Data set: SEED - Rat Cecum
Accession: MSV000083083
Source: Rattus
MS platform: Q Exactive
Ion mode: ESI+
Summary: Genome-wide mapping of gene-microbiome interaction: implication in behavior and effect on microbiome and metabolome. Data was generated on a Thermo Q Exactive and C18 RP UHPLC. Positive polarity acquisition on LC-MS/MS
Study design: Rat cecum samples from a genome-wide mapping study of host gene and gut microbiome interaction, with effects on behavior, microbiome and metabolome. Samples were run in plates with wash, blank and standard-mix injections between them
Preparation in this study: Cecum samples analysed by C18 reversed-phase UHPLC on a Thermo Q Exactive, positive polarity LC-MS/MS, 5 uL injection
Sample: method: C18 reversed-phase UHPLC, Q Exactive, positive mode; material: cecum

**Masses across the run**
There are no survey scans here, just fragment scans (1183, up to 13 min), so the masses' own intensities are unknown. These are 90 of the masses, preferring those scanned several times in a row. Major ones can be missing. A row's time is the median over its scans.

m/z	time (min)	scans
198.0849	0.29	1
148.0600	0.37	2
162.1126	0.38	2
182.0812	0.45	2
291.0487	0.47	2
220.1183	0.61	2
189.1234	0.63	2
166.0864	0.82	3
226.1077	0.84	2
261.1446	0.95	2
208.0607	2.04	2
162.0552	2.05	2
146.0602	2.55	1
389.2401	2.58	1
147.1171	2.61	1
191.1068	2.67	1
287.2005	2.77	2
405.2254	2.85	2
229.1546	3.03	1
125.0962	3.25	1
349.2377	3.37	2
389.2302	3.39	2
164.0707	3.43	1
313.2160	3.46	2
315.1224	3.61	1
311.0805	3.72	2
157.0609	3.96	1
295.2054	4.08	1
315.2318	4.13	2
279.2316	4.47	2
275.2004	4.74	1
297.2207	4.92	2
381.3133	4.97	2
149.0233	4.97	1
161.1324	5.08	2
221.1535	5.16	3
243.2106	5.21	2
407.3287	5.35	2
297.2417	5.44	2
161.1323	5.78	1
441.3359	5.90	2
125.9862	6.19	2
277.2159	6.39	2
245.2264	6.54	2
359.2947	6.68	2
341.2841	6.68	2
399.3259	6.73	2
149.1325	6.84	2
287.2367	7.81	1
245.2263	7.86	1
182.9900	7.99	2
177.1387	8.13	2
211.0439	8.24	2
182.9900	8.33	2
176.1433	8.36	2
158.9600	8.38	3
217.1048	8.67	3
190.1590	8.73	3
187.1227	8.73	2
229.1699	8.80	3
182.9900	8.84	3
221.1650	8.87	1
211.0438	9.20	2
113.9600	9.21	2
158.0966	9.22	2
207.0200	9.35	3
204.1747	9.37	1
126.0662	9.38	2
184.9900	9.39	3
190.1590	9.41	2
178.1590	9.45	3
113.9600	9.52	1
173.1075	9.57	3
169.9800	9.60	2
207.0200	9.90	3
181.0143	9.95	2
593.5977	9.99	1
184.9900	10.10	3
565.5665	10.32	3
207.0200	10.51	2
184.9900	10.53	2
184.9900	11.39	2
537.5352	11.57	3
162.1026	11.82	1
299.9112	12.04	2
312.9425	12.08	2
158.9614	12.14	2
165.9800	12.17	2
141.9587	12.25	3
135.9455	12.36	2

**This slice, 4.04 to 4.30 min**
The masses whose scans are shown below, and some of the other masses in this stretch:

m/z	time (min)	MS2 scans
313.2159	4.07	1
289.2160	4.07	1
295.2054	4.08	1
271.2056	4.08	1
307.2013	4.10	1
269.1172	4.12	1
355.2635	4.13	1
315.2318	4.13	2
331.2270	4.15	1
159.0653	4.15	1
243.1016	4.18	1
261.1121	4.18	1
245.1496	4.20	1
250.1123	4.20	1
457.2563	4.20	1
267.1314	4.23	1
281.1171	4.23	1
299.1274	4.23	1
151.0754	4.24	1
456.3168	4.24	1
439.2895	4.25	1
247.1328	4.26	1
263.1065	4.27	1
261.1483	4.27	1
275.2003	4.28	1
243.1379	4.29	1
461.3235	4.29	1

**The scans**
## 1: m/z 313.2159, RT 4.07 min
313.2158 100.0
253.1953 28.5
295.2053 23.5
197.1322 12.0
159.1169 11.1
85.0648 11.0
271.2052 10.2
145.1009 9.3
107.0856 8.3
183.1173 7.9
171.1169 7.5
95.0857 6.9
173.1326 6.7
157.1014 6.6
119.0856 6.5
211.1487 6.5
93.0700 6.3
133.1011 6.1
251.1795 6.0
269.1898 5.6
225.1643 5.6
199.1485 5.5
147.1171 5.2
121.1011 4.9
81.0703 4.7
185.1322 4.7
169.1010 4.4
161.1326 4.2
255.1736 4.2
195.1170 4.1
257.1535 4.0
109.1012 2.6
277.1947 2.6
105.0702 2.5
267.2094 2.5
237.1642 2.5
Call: The ion is C21H29O2+. Estimated probability 1.00.
Assigned peaks:
  313.2158 C21H29O2+ (precursor)
  295.2053 C21H27O+ loss of H2O
  277.1947 C21H25+ loss of 2 H2O
  271.2052 C19H27O+ loss of C2H2O
  269.1898 C19H25O+ loss of C2H4O
  257.1535 C17H21O2+ loss of C4H8
  255.1736 C18H23O+ loss of C3H6O
  253.1953 C19H25+ loss of C2H4O2
  251.1795 C19H23+ loss of C2H6O2
  237.1642 C18H21+ loss of C3H8O2
  225.1643 C17H21+ loss of C4H8O2
  211.1487 C16H19+
  199.1485 C15H19+
  197.1322 C15H17+
  195.1170 C15H15+
  185.1322 C14H17+
  183.1173 C14H15+
  173.1326 C13H17+
  171.1169 C13H15+
  169.1010 C13H13+
  161.1326 C12H17+
  159.1169 C12H15+
  157.1014 C12H13+
  147.1171 C11H15+
  145.1009 C11H13+
  133.1011 C10H13+
  121.1011 C9H13+
  119.0856 C9H11+
  109.1012 C8H13+
  107.0856 C8H11+
  105.0702 C8H9+
  95.0857 C7H11+
  93.0700 C7H9+
  85.0648 C5H9O+
  81.0703 C6H9+

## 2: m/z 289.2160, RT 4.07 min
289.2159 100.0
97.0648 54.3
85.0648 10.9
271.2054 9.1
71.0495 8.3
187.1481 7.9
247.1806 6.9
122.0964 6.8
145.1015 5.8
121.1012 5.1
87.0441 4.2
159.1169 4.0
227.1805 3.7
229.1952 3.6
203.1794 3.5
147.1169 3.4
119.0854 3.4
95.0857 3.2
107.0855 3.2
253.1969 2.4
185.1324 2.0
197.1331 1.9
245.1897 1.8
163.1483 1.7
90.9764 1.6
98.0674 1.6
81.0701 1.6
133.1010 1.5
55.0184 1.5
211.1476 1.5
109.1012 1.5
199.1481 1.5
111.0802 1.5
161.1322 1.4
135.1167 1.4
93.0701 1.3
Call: The ion is C19H29O2+. Estimated probability 1.00.
Assigned peaks:
  289.2159 C19H29O2+ (precursor)
  271.2054 C19H27O+ loss of H2O
  229.1952 C17H25+ loss of C2H4O2
  203.1794 C15H23+ loss of C4H6O2
  187.1481 C14H19+
  159.1169 C12H15+
  147.1169 C11H15+
  145.1015 C11H13+
  121.1012 C9H13+
  119.0854 C9H11+
  107.0855 C8H11+
  97.0648 C6H9O+
  95.0857 C7H11+
  87.0441 C4H7O2+
  85.0648 C5H9O+
  71.0495 C4H7O+

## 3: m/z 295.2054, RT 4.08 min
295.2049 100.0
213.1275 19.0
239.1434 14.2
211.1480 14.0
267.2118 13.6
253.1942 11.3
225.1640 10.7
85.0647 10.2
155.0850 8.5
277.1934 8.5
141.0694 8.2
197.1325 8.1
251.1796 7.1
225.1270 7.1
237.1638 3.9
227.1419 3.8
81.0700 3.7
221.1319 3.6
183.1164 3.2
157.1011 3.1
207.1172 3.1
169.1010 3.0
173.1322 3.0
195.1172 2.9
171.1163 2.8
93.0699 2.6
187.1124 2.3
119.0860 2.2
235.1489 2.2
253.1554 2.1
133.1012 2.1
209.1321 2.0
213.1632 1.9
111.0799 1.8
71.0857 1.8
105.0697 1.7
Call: The ion is C21H27O+. Estimated probability 0.92.
Assigned peaks:
  295.2049 C21H27O+ (precursor)
  267.2118 C20H27+ loss of CO
  253.1942 C19H25+ loss of C2H2O
  251.1796 C19H23+ loss of C2H4O
  239.1434 C17H19O+ loss of C4H8
  237.1638 C18H21+ loss of C3H6O
  235.1489 C18H19+ loss of C3H8O
  225.1640 C17H21+ loss of C4H6O
  225.1270 C16H17O+ loss of C5H10
  221.1319 C17H17+ loss of C4H10O
  213.1632 C16H21+ loss of C5H6O
  213.1275 C15H17O+ loss of C6H10
  211.1480 C16H19+ loss of C5H8O
  209.1321 C16H17+ loss of C5H10O
  207.1172 C16H15+ loss of C5H12O
  197.1325 C15H17+ loss of C6H10O
  195.1172 C15H15+
  187.1124 C13H15O+
  183.1164 C14H15+
  173.1322 C13H17+
  171.1163 C13H15+
  169.1010 C13H13+
  157.1011 C12H13+
  155.0850 C12H11+
  141.0694 C11H9+
  133.1012 C10H13+
  119.0860 C9H11+
  111.0799 C7H11O+
  105.0697 C8H9+
  93.0699 C7H9+
  85.0647 C5H9O+
  81.0700 C6H9+
  71.0857 C5H11+

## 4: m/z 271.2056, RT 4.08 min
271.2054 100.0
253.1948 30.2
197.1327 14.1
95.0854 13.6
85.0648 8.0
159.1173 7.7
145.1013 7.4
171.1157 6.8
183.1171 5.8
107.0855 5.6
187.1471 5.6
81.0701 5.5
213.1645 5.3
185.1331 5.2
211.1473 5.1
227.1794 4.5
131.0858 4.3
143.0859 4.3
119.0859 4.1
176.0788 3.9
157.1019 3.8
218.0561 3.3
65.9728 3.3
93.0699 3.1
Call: The ion is C19H27O+. Estimated probability 1.00. Class: Steroids and steroid derivatives.
Assigned peaks:
  271.2054 C19H27O+ (precursor)
  253.1948 C19H25+ loss of H2O
  227.1794 C17H23+ loss of C2H4O
  213.1645 C16H21+ loss of C3H6O
  211.1473 C16H19+ loss of C3H8O
  197.1327 C15H17+ loss of C4H10O
  185.1331 C14H17+ loss of C5H10O
  183.1171 C14H15+ loss of C5H12O
  159.1173 C12H15+
  157.1019 C12H13+
  145.1013 C11H13+
  143.0859 C11H11+
  131.0858 C10H11+
  119.0859 C9H11+
  107.0855 C8H11+
  95.0854 C7H11+
  93.0699 C7H9+
  85.0648 C5H9O+
  81.0701 C6H9+

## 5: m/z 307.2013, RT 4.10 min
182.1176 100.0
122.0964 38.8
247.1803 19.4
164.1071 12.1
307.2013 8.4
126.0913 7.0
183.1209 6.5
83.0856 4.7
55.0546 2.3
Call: Tentative composition C17H27N2O3+. Estimated probability 0.51.
Assigned peaks:
  307.2013 C17H27N2O3+ (precursor)
  247.1803 C15H23N2O+ loss of C2H4O2
  182.1176 C10H16NO2+
  164.1071 C10H14NO+
  126.0913 C7H12NO+
  122.0964 C8H12N+
  83.0856 C6H11+

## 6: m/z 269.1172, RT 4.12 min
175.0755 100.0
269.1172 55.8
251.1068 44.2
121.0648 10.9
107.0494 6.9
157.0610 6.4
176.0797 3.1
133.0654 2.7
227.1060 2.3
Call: The ion is C17H17O3+. Estimated probability 1.00.
Assigned peaks:
  269.1172 C17H17O3+ (precursor)
  251.1068 C17H15O2+ loss of H2O
  175.0755 C11H11O2+ loss of C6H6O
  121.0648 C8H9O+
  107.0494 C7H7O+
Ranked candidates:
  Diphenolic acid, CC(CCC(=O)O)(c1ccc(O)cc1)c1ccc(O)cc1 as [M+H-H2O]+ (29%)
  CC(=O)C(=Cc1ccc(O)cc1)Cc1ccc(O)cc1 as [M+H]+ (6%)
  other (65%)

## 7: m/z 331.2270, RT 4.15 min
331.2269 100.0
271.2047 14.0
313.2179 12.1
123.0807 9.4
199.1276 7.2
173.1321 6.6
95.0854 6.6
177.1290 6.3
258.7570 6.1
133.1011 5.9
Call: The ion is C21H31O3+. Estimated probability 0.99.
Assigned peaks:
  331.2269 C21H31O3+ (precursor)
  271.2047 C19H27O+ loss of C2H4O2
  173.1321 C13H17+
  133.1011 C10H13+
  123.0807 C8H11O+
  95.0854 C7H11+
Ranked candidates for C21H30O3 [M+H]+:
  16,17-Epoxypregnenolone, CC(=O)C12OC1CC1C3CC=C4CC(O)CCC4(C)C3CCC12C (16%)
  19-Hydroxyprogesterone, CC(=O)C1CCC2C3CCC4=CC(=O)CCC4(CO)C3CCC12C (11%)
  CC12CCC(=O)CC1CCC1C2CCC2(C)C1CC1CC(=O)OC12 (10%)
  other (63%)

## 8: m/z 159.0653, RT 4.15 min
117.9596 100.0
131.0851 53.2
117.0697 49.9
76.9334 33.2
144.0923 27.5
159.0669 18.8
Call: Tentative composition C7H11O4+. A better scan would help confirm this.

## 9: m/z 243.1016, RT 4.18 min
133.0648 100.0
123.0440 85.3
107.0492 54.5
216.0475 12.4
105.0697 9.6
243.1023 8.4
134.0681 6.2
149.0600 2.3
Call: C15H14O3, seen as [M+H]+. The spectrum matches Equol, Oc1ccc(C2COc3cc(O)ccc3C2)cc1 (MSI level 2).
Assigned peaks:
  243.1023 C15H15O3+ (precursor)
  149.0600 C9H9O2+ loss of C6H6O
  133.0648 C9H9O+
  123.0440 C7H7O2+
  107.0492 C7H7O+ hydroxybenzyl
  105.0697 C8H9+

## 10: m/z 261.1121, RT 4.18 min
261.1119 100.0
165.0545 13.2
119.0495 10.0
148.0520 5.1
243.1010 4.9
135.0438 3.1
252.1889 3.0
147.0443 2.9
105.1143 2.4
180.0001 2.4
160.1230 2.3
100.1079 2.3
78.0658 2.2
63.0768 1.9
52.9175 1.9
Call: The ion is C15H17O4+. Estimated probability 1.00.
Assigned peaks:
  261.1119 C15H17O4+ (precursor)
  243.1010 C15H15O3+ loss of H2O
  165.0545 C9H9O3+ loss of C6H8O
  148.0520 C9H8O2+•
  147.0443 C9H7O2+
  135.0438 C8H7O2+
  119.0495 C8H7O+

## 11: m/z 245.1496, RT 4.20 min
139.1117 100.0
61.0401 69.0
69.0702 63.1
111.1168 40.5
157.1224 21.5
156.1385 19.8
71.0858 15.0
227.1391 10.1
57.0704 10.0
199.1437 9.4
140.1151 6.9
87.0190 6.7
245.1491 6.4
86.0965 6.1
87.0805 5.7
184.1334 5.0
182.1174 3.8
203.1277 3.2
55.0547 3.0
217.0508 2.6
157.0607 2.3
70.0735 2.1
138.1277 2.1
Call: Tentatively 2-(carbamoylcarbamoyl)-2-ethyl-3-methylhexanoic acid, CCCC(C)C(CC)(C(=O)O)C(=O)NC(N)=O (C11H20N2O4, [M+H]+). Estimated probability 0.67.
Assigned peaks:
  245.1491 C11H21N2O4+ (precursor)
  227.1391 C11H19N2O3+ loss of H2O
  199.1437 C10H19N2O2+ loss of CH2O2
  184.1334 C10H18NO2+ loss of CH3NO2
  157.1224 C9H17O2+ loss of C2H4N2O2
  156.1385 C9H18NO+ loss of C2H3NO3
  139.1117 C9H15O+
  111.1168 C8H15+
  87.0805 C5H11O+
  87.0190 C2H3N2O2+
  86.0965 C5H12N+
  71.0858 C5H11+
  69.0702 C5H9+
  57.0704 C4H9+
Ranked candidates for C11H20N2O4 [M+H]+:
  2-(carbamoylcarbamoyl)-2-ethyl-3-methylhexanoic acid, CCCC(C)C(CC)(C(=O)O)C(=O)NC(N)=O (67%)
  other (33%)

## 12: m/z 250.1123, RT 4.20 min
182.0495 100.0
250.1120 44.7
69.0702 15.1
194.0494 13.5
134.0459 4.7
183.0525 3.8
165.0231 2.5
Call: Tentatively N-(3-methylbut-2-enyl)-2-methylsulfanyl-7H-purin-6-amine, CSc1nc(NCC=C(C)C)c2[nH]cnc2n1 (C11H15N5S, [M+H]+). Estimated probability 0.62.
Assigned peaks:
  250.1120 C11H16N5S+ (precursor)
  194.0494 C7H8N5S+ loss of C4H8
  182.0495 C6H8N5S+ loss of C5H8
  134.0459 C5H4N5+
  69.0702 C5H9+
Ranked candidates for C11H15N5S [M+H]+:
  N-(3-methylbut-2-enyl)-2-methylsulfanyl-7H-purin-6-amine, CSc1nc(NCC=C(C)C)c2[nH]cnc2n1 (62%)
  other (38%)

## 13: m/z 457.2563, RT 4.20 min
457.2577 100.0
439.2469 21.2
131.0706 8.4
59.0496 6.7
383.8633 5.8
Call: Tentative composition C25H38NaO6+. Estimated probability 0.84.
Assigned peaks:
  457.2577 C25H38NaO6+ (precursor)
  439.2469 C25H36NaO5+ loss of H2O
  131.0706 C6H11O3+
  59.0496 C3H7O+

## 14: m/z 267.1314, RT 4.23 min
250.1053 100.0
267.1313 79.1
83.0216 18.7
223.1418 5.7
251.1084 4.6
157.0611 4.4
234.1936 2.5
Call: Elutes with scan 11, and the two masses fit one molecule, C11H20N2O4, as [M+H]+ there and [M+Na]+ here. The ion is then C11H20N2NaO4+.
Assigned peaks:
  267.1313 C11H20N2NaO4+ (precursor)
  250.1053 C11H17NNaO4+ loss of NH3
  223.1418 C10H20N2NaO2+ loss of CO2
  157.0611 C6H9N2O3+
Ranked candidates for C11H20N2O4 [M+Na]+:
  2-(carbamoylcarbamoyl)-2-ethyl-3-methylhexanoic acid, CCCC(C)C(CC)(C(=O)O)C(=O)NC(N)=O (25%)
  other (75%)

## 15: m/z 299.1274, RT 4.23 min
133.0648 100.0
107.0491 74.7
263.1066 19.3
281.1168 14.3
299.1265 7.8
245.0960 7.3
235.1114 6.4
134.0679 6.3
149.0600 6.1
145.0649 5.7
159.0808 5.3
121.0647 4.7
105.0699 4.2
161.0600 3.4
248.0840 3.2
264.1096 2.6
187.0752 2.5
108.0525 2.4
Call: C18H18O4, seen as [M+H]+. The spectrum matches Enterolactone, O=C1OCC(Cc2cccc(O)c2)C1Cc1cccc(O)c1 (MSI level 2).
Assigned peaks:
  299.1265 C18H19O4+ (precursor)
  281.1168 C18H17O3+ loss of H2O
  263.1066 C18H15O2+ loss of 2 H2O
  245.0960 C18H13O+ loss of 3 H2O
  235.1114 C17H15O+ loss of CH2O2 + H2O
  187.0752 C12H11O2+
  161.0600 C10H9O2+
  159.0808 C11H11O+
  149.0600 C9H9O2+
  145.0649 C10H9O+
  133.0648 C9H9O+
  121.0647 C8H9O+
  107.0491 C7H7O+
  105.0699 C8H9+

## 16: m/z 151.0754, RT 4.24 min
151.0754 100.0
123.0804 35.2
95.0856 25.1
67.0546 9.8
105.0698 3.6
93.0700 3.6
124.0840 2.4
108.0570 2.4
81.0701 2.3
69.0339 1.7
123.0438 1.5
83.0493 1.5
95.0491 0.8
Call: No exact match. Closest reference: 4-Methylcatechol, Cc1ccc(O)c(O)c1 ([M+H]+ 125.0597), shifted by +26.0157 (+C2H2). Likely C9H10O2, observed as [M+H]+. Suggests C2H2 more (two carbons and a double bond). The link is tentative.
Assigned peaks:
  151.0754 C9H11O2+ (precursor)
  123.0804 C8H11O+ loss of CO
  105.0698 C8H9+ loss of CH2O2
  95.0856 C7H11+ loss of C2O2
  95.0491 C6H7O+ loss of C3H4O
  93.0700 C7H9+ loss of C2H2O2
  83.0493 C5H7O+ loss of C4H4O
  81.0701 C6H9+ loss of C3H2O2
  69.0339 C4H5O+ loss of C5H6O
  67.0546 C5H7+ loss of C4H4O2

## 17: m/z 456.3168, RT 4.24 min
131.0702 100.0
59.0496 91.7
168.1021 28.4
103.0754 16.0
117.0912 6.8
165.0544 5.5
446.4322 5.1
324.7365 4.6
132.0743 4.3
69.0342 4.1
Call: The ion is C21H46NO9+. Estimated probability 1.00.
Assigned peaks:
  168.1021 C9H14NO2+
  165.0544 C9H9O3+
  131.0702 C6H11O3+
  117.0912 C6H13O2+
  103.0754 C5H11O2+
  69.0342 C4H5O+
  59.0496 C3H7O+

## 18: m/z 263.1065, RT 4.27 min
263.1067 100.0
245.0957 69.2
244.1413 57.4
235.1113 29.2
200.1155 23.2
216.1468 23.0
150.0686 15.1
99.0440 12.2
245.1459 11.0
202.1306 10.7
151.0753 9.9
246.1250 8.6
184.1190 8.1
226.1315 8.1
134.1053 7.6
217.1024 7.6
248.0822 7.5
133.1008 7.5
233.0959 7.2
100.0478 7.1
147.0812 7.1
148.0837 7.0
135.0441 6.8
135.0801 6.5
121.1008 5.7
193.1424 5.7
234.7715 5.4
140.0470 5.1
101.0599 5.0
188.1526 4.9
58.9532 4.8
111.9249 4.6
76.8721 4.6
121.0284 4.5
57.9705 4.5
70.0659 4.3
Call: The ion is C18H15O2+.

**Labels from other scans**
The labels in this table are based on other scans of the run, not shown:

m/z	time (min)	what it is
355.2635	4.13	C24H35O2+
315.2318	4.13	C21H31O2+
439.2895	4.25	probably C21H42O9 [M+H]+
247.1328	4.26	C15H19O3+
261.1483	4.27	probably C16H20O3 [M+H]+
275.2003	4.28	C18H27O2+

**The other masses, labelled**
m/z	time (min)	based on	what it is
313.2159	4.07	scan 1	C21H29O2+
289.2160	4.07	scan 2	C19H29O2+
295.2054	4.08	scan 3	C21H27O+
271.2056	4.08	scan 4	C19H27O+
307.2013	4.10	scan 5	tentatively C17H27N2O3+
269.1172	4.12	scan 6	C17H17O3+
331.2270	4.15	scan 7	C21H31O3+
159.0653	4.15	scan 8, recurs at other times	tentatively C7H11O4+ (perhaps background, or a peak's tail)
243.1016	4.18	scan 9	putatively Equol, C15H14O3 [M+H]+
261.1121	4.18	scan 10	C15H17O4+
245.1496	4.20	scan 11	tentatively 2-(carbamoylcarbamoyl)-2-ethyl-3-methylhexanoic acid, C11H20N2O4 [M+H]+
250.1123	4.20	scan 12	tentatively N-(3-methylbut-2-enyl)-2-methylsulfanyl-7H-purin-6-amine, C11H15N5S [M+H]+
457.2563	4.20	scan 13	tentatively C25H38NaO6+
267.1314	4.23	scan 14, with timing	probably [M+Na]+ of the molecule that gives 245.1496 (C11H20N2O4)
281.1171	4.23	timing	probably [M+H-H2O]+ of the molecule that gives 299.1274 (putatively Enterolactone)
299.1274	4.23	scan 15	putatively Enterolactone, C18H18O4 [M+H]+
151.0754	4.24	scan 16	probably C9H10O2 [M+H]+
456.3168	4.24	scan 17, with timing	probably [M+NH4]+ of the molecule that gives 439.2895 (C21H42O9)
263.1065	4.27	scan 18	probably C18H15O2+
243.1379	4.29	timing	probably [M+H-H2O]+ of the molecule that gives 261.1483 (C16H20O3)
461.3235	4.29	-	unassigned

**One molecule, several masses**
- At 4.20 min, 2 masses probably come from one molecule, tentatively 2-(carbamoylcarbamoyl)-2-ethyl-3-methylhexanoic acid (C11H20N2O4): 245.1496 [M+H]+ and 267.1314 [M+Na]+.
- At 4.23 min, 2 masses probably come from one molecule, putatively Enterolactone (C18H18O4): 299.1274 [M+H]+ and 281.1171 [M+H-H2O]+.
- At 4.25 min, 2 masses probably come from one molecule, C21H42O9: 439.2895 [M+H]+ and 456.3168 [M+NH4]+.
- At 4.27 min, 2 masses probably come from one molecule, C16H20O3: 261.1483 [M+H]+ and 243.1379 [M+H-H2O]+.